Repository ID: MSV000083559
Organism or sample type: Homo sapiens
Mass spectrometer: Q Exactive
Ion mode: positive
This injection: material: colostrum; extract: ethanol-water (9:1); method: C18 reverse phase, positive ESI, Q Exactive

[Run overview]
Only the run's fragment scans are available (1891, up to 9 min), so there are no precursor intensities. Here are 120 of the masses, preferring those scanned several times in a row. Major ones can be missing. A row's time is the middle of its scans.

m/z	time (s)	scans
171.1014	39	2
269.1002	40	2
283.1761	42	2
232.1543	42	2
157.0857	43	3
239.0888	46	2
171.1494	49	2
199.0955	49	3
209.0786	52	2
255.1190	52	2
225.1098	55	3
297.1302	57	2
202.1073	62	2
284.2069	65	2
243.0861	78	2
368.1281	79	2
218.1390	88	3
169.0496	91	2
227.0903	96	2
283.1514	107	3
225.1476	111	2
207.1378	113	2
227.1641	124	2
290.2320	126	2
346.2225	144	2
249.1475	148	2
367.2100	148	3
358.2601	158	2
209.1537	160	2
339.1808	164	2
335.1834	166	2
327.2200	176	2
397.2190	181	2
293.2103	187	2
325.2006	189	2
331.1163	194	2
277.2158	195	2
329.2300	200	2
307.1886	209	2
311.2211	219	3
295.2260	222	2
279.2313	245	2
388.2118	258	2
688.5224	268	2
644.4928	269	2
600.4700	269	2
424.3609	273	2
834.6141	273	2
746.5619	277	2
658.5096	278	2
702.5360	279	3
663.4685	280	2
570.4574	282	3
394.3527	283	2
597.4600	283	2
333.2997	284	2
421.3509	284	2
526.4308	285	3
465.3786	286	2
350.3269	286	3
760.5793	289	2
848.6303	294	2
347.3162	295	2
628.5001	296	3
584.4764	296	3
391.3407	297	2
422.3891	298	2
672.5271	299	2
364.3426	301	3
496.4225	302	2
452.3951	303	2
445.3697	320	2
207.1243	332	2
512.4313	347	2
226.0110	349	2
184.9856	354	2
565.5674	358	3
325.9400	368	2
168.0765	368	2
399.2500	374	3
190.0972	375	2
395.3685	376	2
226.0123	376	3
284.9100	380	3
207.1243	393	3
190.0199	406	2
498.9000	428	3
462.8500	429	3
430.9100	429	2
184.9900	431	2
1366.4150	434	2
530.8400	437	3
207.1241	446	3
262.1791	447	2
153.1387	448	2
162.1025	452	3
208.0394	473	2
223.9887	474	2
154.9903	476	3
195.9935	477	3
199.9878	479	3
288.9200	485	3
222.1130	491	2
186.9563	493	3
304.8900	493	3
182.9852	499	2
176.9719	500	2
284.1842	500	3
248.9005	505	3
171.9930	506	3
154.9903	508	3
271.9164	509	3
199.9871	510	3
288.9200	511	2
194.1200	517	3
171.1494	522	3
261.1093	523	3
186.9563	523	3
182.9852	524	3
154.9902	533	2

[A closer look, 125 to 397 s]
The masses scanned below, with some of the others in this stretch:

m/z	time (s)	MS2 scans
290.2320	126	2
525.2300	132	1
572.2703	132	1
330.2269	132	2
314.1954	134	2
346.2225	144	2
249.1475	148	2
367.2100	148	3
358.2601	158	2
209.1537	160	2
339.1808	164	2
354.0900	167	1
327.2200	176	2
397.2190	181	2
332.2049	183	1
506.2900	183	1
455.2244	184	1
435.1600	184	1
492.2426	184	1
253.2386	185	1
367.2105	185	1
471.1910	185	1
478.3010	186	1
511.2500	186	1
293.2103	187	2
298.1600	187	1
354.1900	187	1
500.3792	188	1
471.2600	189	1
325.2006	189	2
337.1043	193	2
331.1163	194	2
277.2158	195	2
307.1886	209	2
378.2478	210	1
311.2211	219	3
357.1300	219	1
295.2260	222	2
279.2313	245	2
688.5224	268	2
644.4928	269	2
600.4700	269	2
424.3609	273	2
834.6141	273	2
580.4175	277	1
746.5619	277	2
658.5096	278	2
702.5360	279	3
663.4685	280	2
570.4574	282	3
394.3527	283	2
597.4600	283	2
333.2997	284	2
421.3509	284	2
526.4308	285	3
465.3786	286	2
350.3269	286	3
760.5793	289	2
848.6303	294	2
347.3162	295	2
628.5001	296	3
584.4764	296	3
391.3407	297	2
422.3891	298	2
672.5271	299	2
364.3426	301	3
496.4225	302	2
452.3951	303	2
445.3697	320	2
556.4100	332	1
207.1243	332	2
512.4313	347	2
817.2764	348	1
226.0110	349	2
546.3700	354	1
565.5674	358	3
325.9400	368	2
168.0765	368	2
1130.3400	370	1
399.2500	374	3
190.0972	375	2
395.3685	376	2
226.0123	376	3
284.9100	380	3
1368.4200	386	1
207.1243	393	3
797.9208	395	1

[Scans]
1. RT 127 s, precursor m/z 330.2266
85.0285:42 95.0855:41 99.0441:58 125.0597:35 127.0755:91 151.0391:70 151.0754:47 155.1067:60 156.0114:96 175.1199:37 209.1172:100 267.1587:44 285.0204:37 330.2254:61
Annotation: Ion formula probably C17H32NO5+. This scan alone may not settle the call. (p = 0.67).
Peaks: 330.2254 C17H32NO5+ (precursor) | 267.1587 C15H23O4+ | 155.1067 C9H15O2+ | 151.0754 C9H11O2+ | 151.0391 C8H7O3+ | 127.0755 C7H11O2+ | 125.0597 C7H9O2+ | 99.0441 C5H7O2+ | 95.0855 C7H11+ | 85.0285 C4H5O2+

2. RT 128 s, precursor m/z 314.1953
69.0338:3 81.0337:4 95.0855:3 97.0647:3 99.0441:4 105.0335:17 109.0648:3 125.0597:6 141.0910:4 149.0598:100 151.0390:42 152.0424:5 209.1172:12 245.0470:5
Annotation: Ion formula probably C16H28NO5+. (p = 0.58).
Peaks: 209.1172 C12H17O3+ | 151.0390 C8H7O3+ | 149.0598 C9H9O2+ | 125.0597 C7H9O2+ | 105.0335 C7H5O+ | 81.0337 C5H5O+
Chance of each structure for C16H24O5 [M+NH4]+: 2-[2-(2-propan-2-yloxyethoxy)ethoxy]ethyl benzoate, CC(C)OCCOCCOCCOC(=O)c1ccccc1, p=0.08 | 2-[2-(2-propoxyethoxy)ethoxy]ethyl benzoate, CCCOCCOCCOCCOC(=O)c1ccccc1 (in silico), p=0.03 | not listed, p=0.89

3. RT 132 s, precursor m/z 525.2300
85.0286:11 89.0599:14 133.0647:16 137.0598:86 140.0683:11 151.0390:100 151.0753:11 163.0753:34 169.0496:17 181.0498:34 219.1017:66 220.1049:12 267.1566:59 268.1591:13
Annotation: Ion C24H38NaO11+, likely [M+Na]+ of C24H38O11; structure open. This scan alone may not settle the call. (p = 0.83).
Peaks: 267.1566 C13H24NaO4+ | 219.1017 C13H15O3+ | 181.0498 C9H9O4+ | 169.0496 C8H9O4+ | 163.0753 C10H11O2+ | 151.0753 C9H11O2+ | 151.0390 C8H7O3+ | 137.0598 C8H9O2+ | 133.0647 C9H9O+ | 89.0599 C4H9O2+ | 85.0286 C4H5O2+

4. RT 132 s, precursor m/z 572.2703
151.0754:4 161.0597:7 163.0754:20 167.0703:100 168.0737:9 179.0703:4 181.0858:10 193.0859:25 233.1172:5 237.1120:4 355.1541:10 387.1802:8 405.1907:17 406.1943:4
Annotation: Tentatively Ssioriside, COc1cc(CC(CO)C(COC2OCC(O)C(O)C2O)Cc2cc(OC)c(O)c(OC)c2)cc(OC)c1O or a related isomer (C27H38O12, [M+NH4]+). (p = 0.69).
Peaks: 405.1907 C22H29O7+ | 237.1120 C13H17O4+ | 233.1172 C14H17O3+ | 193.0859 C11H13O3+ | 181.0858 C10H13O3+ | 179.0703 C10H11O3+ | 167.0703 C9H11O3+ | 163.0754 C10H11O2+ | 161.0597 C10H9O2+

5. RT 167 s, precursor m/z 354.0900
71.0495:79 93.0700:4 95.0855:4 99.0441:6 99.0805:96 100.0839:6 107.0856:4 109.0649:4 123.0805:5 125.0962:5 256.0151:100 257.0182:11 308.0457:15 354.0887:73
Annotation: Fragments with one fitting formula: 71.0495 C4H7O+. Tentative formulas, best first: C19H17NO4P+, score 0.26.

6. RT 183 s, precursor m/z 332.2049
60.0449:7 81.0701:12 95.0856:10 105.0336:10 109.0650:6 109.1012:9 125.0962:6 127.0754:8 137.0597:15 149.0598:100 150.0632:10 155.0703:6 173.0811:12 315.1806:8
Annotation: Ion C16H30NO6+, likely [M+NH4]+ of C16H26O6; structure open. (p = 0.89).
Peaks: 315.1806 C16H27O6+ (loss of NH3) | 173.0811 C8H13O4+ | 155.0703 C8H11O3+ | 149.0598 C9H9O2+ | 137.0597 C8H9O2+ | 127.0754 C7H11O2+ | 125.0962 C8H13O+ | 109.1012 C8H13+ | 109.0650 C7H9O+ | 105.0336 C7H5O+ | 95.0856 C7H11+ | 81.0701 C6H9+

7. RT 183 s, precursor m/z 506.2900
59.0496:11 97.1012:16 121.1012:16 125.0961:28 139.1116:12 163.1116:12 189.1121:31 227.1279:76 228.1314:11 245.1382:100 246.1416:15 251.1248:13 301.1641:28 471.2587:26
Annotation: Fragments with one fitting formula: 121.1012 C9H13+, 97.1012 C7H13+, 59.0496 C3H7O+.

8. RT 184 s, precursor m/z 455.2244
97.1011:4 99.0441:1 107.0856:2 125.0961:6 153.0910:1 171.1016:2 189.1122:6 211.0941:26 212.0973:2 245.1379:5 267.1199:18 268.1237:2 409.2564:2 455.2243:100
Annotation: Ion formula probably C21H36NaO9+.
Peaks: 455.2243 C21H36NaO9+ (precursor) | 267.1199 C12H20NaO5+ | 245.1379 C12H21O5+ | 211.0941 C9H16NaO4+ | 189.1122 C9H17O4+ | 171.1016 C9H15O3+ | 153.0910 C9H13O2+ | 125.0961 C8H13O+ | 107.0856 C8H11+ | 99.0441 C5H7O2+ | 97.1011 C7H13+

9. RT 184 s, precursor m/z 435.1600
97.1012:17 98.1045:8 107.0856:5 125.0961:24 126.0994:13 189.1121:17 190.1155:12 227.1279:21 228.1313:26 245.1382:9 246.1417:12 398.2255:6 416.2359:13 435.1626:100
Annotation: Fragments with one fitting formula: 107.0856 C8H11+, 97.1012 C7H13+.

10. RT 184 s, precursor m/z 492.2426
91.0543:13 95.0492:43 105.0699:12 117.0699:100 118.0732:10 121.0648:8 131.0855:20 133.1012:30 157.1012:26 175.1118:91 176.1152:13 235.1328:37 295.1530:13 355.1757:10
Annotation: Ion C22H38NO11+, likely [M+NH4]+ of C22H34O11; structure open. (p = 0.88).
Peaks: 355.1757 C18H27O7+ | 295.1530 C16H23O5+ | 235.1328 C14H19O3+ | 175.1118 C12H15O+ | 157.1012 C12H13+ | 133.1012 C10H13+ | 131.0855 C10H11+ | 121.0648 C8H9O+ | 117.0699 C9H9+ | 105.0699 C8H9+ | 95.0492 C6H7O+ | 91.0543 C7H7+

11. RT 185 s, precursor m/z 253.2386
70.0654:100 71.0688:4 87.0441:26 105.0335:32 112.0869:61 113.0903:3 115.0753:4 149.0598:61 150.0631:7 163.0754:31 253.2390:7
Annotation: Fragments with one fitting formula: 112.0869 C5H10N3+, 70.0654 C4H8N+. Commonly read as 70.0654 (proline immonium), though other structures fit.

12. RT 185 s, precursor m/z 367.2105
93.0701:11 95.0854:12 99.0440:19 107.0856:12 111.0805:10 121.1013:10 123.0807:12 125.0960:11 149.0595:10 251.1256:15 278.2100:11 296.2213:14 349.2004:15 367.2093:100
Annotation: Ion formula probably C20H31O6+. (p = 0.82).
Peaks: 367.2093 C20H31O6+ (precursor) | 349.2004 C20H29O5+ (loss of H2O) | 149.0595 C9H9O2+ | 125.0960 C8H13O+ | 123.0807 C8H11O+ | 121.1013 C9H13+ | 111.0805 C7H11O+ | 107.0856 C8H11+ | 99.0440 C5H7O2+ | 95.0854 C7H11+ | 93.0701 C7H9+

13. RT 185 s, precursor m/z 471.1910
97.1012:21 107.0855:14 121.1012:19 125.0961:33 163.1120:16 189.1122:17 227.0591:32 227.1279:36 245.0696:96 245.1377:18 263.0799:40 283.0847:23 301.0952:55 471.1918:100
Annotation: Fragments with one fitting formula: 163.1120 C11H15O+, 121.1012 C9H13+, 107.0855 C8H11+, 97.1012 C7H13+. Tentative formulas, best first: C28H27N2O5+, score 0.22; C20H31N4O7S+, score 0.09.

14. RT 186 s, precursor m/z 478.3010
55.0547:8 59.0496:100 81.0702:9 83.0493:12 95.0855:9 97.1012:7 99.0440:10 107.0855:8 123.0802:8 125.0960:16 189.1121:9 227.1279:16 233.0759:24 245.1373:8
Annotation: Ion C23H44NO9+, likely [M+NH4]+ of C23H40O9; structure open. (p = 0.86).
Peaks: 245.1373 C12H21O5+ | 227.1279 C12H19O4+ | 189.1121 C9H17O4+ | 125.0960 C8H13O+ | 123.0802 C8H11O+ | 107.0855 C8H11+ | 99.0440 C5H7O2+ | 97.1012 C7H13+ | 95.0855 C7H11+ | 83.0493 C5H7O+ | 81.0702 C6H9+ | 59.0496 C3H7O+ | 55.0547 C4H7+

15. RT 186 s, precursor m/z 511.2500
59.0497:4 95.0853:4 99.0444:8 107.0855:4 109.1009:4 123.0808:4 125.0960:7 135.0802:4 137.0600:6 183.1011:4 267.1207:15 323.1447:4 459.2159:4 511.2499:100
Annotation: Ion formula probably C24H40NaO10+. (p = 0.78).
Peaks: 511.2499 C24H40NaO10+ (precursor) | 267.1207 C12H20NaO5+ | 183.1011 C10H15O3+ | 137.0600 C8H9O2+ | 135.0802 C9H11O+ | 125.0960 C8H13O+ | 123.0808 C8H11O+ | 109.1009 C8H13+ | 107.0855 C8H11+ | 99.0444 C5H7O2+ | 95.0853 C7H11+ | 59.0497 C3H7O+

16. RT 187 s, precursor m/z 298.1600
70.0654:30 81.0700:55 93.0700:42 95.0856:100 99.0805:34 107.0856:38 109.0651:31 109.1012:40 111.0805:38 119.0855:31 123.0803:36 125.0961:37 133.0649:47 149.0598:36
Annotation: Fragments with one fitting formula: 119.0855 C9H11+, 109.1012 C8H13+, 109.0651 C7H9O+, 107.0856 C8H11+, 95.0856 C7H11+, 93.0700 C7H9+, 81.0700 C6H9+, 70.0654 C4H8N+. Commonly read as 70.0654 (proline immonium), though other structures fit.

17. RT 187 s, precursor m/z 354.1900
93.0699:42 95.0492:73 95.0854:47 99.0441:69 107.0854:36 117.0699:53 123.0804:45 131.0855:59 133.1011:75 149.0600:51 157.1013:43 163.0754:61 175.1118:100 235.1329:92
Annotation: Composition C18H28NO6+; not identified further. This scan alone may not settle the call. (p = 0.91).
Peaks: 235.1329 C14H19O3+ | 175.1118 C12H15O+ | 163.0754 C10H11O2+ | 157.1013 C12H13+ | 149.0600 C9H9O2+ | 133.1011 C10H13+ | 131.0855 C10H11+ | 123.0804 C8H11O+ | 117.0699 C9H9+ | 107.0854 C8H11+ | 99.0441 C5H7O2+ | 95.0854 C7H11+ | 95.0492 C6H7O+ | 93.0699 C7H9+

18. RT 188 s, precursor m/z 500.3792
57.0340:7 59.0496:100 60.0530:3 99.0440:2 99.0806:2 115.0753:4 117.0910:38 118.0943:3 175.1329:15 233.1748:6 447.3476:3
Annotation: Likely PPG (8), CC(O)COC(C)COC(C)COC(C)COC(C)COC(C)COC(C)COC(C)CO (C24H50O9, [M+NH4]+). (p = 0.72). Likely class: Organooxygen compounds.
Peaks: 233.1748 C12H25O4+ | 175.1329 C9H19O3+ | 117.0910 C6H13O2+ | 115.0753 C6H11O2+ | 59.0496 C3H7O+ | 57.0340 C3H5O+
Chance of each structure for C24H50O9 [M+NH4]+: PPG (8), CC(O)COC(C)COC(C)COC(C)COC(C)COC(C)COC(C)COC(C)CO, p=0.72 | CC(O)COC(C)COC(C)COC(C)COCC(C)OCC(C)OCC(C)OCC(C)O, p=0.06 | not listed, p=0.22

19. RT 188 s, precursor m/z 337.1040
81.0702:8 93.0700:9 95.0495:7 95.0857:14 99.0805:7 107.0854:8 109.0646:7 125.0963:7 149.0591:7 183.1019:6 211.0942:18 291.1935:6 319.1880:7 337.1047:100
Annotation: Ion formula probably C18H18NaO5+. (p = 0.59).
Peaks: 337.1047 C18H18NaO5+ (precursor) | 183.1019 C10H15O3+ | 149.0591 C9H9O2+ | 125.0963 C8H13O+ | 109.0646 C7H9O+ | 107.0854 C8H11+ | 99.0805 C6H11O+ | 95.0857 C7H11+ | 95.0495 C6H7O+ | 93.0700 C7H9+ | 81.0702 C6H9+

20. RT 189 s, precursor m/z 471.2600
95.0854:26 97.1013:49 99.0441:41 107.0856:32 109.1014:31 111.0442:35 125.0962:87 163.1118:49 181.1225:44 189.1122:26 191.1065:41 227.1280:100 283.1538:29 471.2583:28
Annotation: Ion formula probably C24H39O9+. (p = 0.88).
Peaks: 471.2583 C24H39O9+ (precursor) | 283.1538 C15H23O5+ | 227.1280 C12H19O4+ | 191.1065 C12H15O2+ | 189.1122 C9H17O4+ | 181.1225 C11H17O2+ | 163.1118 C11H15O+ | 125.0962 C8H13O+ | 111.0442 C6H7O2+ | 109.1014 C8H13+ | 107.0856 C8H11+ | 99.0441 C5H7O2+ | 97.1013 C7H13+ | 95.0854 C7H11+

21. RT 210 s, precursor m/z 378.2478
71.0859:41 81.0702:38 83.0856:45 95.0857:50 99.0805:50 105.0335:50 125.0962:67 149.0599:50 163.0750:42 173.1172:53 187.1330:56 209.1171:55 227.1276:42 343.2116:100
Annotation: Ion formula probably C18H36NO7+. (p = 0.70).
Peaks: 343.2116 C18H31O6+ (loss of H2O + NH3) | 187.1330 C10H19O3+ | 173.1172 C9H17O3+ | 163.0750 C10H11O2+ | 149.0599 C9H9O2+ | 125.0962 C8H13O+ | 105.0335 C7H5O+ | 99.0805 C6H11O+ | 95.0857 C7H11+ | 83.0856 C6H11+ | 81.0702 C6H9+ | 71.0859 C5H11+

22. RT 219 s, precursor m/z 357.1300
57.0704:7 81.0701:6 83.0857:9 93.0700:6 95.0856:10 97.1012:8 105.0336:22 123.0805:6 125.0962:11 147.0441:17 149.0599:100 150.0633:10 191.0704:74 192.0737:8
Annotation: Fragments with one fitting formula: 125.0962 C8H13O+, 97.1012 C7H13+, 95.0856 C7H11+, 93.0700 C7H9+, 83.0857 C6H11+, 81.0701 C6H9+, 57.0704 C4H9+. Tentative formulas, best first: C15H21N2O8+, score 0.37.

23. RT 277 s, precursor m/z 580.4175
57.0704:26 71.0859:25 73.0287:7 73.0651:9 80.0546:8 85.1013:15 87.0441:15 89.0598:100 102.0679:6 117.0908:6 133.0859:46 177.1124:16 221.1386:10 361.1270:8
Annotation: Fragments with one fitting formula: 89.0598 C4H9O2+, 87.0441 C4H7O2+, 85.1013 C6H13+, 73.0651 C4H9O+, 73.0287 C3H5O2+, 71.0859 C5H11+, 57.0704 C4H9+. Commonly read as 89.0598 (polyethylene glycol unit), though other structures fit. Tentative formulas, best first: C33H58NO7+, score 0.14.

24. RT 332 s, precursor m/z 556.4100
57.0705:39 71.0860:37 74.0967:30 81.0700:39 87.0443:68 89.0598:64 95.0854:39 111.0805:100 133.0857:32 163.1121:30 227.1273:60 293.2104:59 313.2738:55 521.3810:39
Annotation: Fragments with one fitting formula: 163.1121 C11H15O+, 95.0854 C7H11+, 89.0598 C4H9O2+, 87.0443 C4H7O2+, 81.0700 C6H9+, 74.0967 C4H12N+, 71.0860 C5H11+, 57.0705 C4H9+. Commonly read as 89.0598 (polyethylene glycol unit), though other structures fit.

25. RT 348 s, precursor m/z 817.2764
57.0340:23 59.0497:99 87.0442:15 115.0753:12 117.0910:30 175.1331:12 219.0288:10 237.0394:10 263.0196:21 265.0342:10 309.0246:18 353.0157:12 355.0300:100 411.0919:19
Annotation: Fragments with one fitting formula: 87.0442 C4H7O2+, 59.0497 C3H7O+, 57.0340 C3H5O+.

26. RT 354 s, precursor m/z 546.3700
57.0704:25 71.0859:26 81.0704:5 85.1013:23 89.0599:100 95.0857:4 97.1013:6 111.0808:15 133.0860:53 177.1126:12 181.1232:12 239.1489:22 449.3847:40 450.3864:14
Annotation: [M+NH4]+ of C25H52O9S; probably CCCCCCCCCCCCCCCOCCOCCOCCOCCOCCOS(=O)(=O)O or a near isomer. (p = 0.70).
Peaks: 449.3847 C25H53O6+ (loss of H3NO3S) | 239.1489 C10H23O6+ | 181.1232 C11H17O2+ | 177.1126 C8H17O4+ | 133.0860 C6H13O3+ | 111.0808 C7H11O+ | 97.1013 C7H13+ | 89.0599 C4H9O2+ | 85.1013 C6H13+ | 81.0704 C6H9+ | 71.0859 C5H11+ | 57.0704 C4H9+

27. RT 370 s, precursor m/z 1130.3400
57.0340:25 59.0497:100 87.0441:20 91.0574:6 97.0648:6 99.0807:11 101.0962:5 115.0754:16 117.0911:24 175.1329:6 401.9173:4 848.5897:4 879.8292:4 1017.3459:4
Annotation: Fragments with one fitting formula: 99.0807 C6H11O+, 87.0441 C4H7O2+, 59.0497 C3H7O+, 57.0340 C3H5O+.

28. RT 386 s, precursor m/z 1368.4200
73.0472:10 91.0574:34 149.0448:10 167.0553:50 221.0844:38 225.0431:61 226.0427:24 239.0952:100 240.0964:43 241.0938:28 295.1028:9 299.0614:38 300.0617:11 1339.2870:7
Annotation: Likely siloxane background ion. (p = 0.95)

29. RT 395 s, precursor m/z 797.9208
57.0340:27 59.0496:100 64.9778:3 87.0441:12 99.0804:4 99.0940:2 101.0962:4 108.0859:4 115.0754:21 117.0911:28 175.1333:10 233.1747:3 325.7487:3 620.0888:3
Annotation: Fragments with one fitting formula: 87.0441 C4H7O2+, 59.0496 C3H7O+, 57.0340 C3H5O+.

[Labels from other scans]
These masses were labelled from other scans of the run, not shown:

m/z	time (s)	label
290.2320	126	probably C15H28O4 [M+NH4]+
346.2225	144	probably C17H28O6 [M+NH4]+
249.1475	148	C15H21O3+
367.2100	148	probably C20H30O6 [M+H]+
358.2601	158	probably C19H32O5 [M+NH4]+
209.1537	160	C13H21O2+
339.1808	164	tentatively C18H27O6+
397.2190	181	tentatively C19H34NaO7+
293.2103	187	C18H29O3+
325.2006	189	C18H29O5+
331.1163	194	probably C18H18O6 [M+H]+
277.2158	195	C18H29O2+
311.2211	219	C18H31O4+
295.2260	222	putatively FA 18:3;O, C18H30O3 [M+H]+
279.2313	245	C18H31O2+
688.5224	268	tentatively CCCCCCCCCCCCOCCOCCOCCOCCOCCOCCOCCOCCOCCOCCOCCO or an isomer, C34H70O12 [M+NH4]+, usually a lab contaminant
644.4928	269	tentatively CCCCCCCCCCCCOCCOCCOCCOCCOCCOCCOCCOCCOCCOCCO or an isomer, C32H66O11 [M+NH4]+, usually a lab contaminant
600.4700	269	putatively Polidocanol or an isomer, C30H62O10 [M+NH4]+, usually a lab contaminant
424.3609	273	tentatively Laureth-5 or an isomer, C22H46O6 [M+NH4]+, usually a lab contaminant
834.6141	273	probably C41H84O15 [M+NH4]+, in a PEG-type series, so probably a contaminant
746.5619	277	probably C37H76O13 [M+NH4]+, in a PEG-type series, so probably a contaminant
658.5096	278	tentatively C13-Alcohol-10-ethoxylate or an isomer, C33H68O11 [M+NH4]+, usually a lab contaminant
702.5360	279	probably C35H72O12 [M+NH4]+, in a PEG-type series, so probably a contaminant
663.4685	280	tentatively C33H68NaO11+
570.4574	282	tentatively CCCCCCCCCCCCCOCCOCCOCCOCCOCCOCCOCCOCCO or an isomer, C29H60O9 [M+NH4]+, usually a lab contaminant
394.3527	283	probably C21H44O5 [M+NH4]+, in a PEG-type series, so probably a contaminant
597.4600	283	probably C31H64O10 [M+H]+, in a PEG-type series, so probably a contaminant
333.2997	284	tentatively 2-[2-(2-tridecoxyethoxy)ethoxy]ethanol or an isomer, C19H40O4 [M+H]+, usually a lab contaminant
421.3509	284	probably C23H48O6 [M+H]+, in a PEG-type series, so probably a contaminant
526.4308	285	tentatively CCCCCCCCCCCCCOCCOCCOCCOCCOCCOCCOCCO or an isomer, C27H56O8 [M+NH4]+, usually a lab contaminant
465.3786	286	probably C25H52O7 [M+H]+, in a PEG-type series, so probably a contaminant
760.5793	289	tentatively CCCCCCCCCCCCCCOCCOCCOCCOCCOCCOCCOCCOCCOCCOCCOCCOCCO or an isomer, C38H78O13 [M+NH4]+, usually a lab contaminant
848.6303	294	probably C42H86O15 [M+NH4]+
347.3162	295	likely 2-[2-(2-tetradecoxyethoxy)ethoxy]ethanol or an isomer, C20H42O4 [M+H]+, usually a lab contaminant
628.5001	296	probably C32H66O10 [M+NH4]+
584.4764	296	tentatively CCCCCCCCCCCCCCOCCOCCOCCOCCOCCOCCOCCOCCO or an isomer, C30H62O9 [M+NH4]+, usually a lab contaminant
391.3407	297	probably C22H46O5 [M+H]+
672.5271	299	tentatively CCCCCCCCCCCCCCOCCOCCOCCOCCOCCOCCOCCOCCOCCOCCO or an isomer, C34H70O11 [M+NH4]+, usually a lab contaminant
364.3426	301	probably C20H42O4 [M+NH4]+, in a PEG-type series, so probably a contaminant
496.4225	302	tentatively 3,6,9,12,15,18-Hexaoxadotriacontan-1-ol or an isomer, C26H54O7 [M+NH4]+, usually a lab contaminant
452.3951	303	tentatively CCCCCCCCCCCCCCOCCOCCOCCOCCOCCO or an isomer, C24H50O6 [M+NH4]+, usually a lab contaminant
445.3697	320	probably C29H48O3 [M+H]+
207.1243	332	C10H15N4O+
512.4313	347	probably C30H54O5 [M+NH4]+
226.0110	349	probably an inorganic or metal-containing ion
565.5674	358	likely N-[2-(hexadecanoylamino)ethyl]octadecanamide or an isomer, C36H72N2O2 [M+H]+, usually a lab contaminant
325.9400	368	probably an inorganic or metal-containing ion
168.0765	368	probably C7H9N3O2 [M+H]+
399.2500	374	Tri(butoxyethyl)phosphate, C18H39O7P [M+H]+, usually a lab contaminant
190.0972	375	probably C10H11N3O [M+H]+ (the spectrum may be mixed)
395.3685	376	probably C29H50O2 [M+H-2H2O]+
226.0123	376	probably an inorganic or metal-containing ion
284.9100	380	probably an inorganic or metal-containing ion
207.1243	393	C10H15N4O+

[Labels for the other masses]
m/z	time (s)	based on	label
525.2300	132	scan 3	probably C24H38O11 [M+Na]+
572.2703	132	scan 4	tentatively Ssioriside or an isomer, C27H38O12 [M+NH4]+
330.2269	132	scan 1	tentatively C17H32NO5+
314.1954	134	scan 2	tentatively C16H28NO5+
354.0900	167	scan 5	unlabelled
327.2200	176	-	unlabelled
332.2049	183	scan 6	probably C16H26O6 [M+NH4]+
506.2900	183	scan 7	unlabelled
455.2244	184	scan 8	tentatively C21H36NaO9+
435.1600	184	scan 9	unlabelled
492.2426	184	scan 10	probably C22H34O11 [M+NH4]+
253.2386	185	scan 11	unlabelled
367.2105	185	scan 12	tentatively C20H31O6+
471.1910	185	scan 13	unlabelled
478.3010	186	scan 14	probably C23H40O9 [M+NH4]+
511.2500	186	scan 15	tentatively C24H40NaO10+
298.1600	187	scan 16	unlabelled
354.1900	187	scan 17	probably C18H28NO6+
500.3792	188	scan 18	likely PPG (8), C24H50O9 [M+NH4]+, usually a lab contaminant
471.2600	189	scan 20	tentatively C24H39O9+
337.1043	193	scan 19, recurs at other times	tentatively C18H18NaO5+ (perhaps background, or a peak's tail)
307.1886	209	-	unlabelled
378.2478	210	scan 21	tentatively C18H36NO7+
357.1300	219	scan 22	unlabelled
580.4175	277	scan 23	unlabelled
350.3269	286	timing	probably [M+NH4]+ of the molecule that gives 333.2997 (tentatively 2-[2-(2-tridecoxyethoxy)ethoxy]ethanol or an isomer), usually a lab contaminant
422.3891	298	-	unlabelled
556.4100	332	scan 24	unlabelled
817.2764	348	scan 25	unlabelled
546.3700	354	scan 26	likely CCCCCCCCCCCCCCCOCCOCCOCCOCCOCCOS(=O)(=O)O or an isomer, C25H52O9S [M+NH4]+, usually a lab contaminant
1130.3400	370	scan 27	unlabelled
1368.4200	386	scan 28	probably a siloxane background ion
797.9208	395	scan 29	unlabelled

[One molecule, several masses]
- At 284 s, 2 masses probably come from one molecule, tentatively 2-[2-(2-tridecoxyethoxy)ethoxy]ethanol or an isomer (C19H40O4), usually a lab contaminant: 333.2997 [M+H]+ and 350.3269 [M+NH4]+.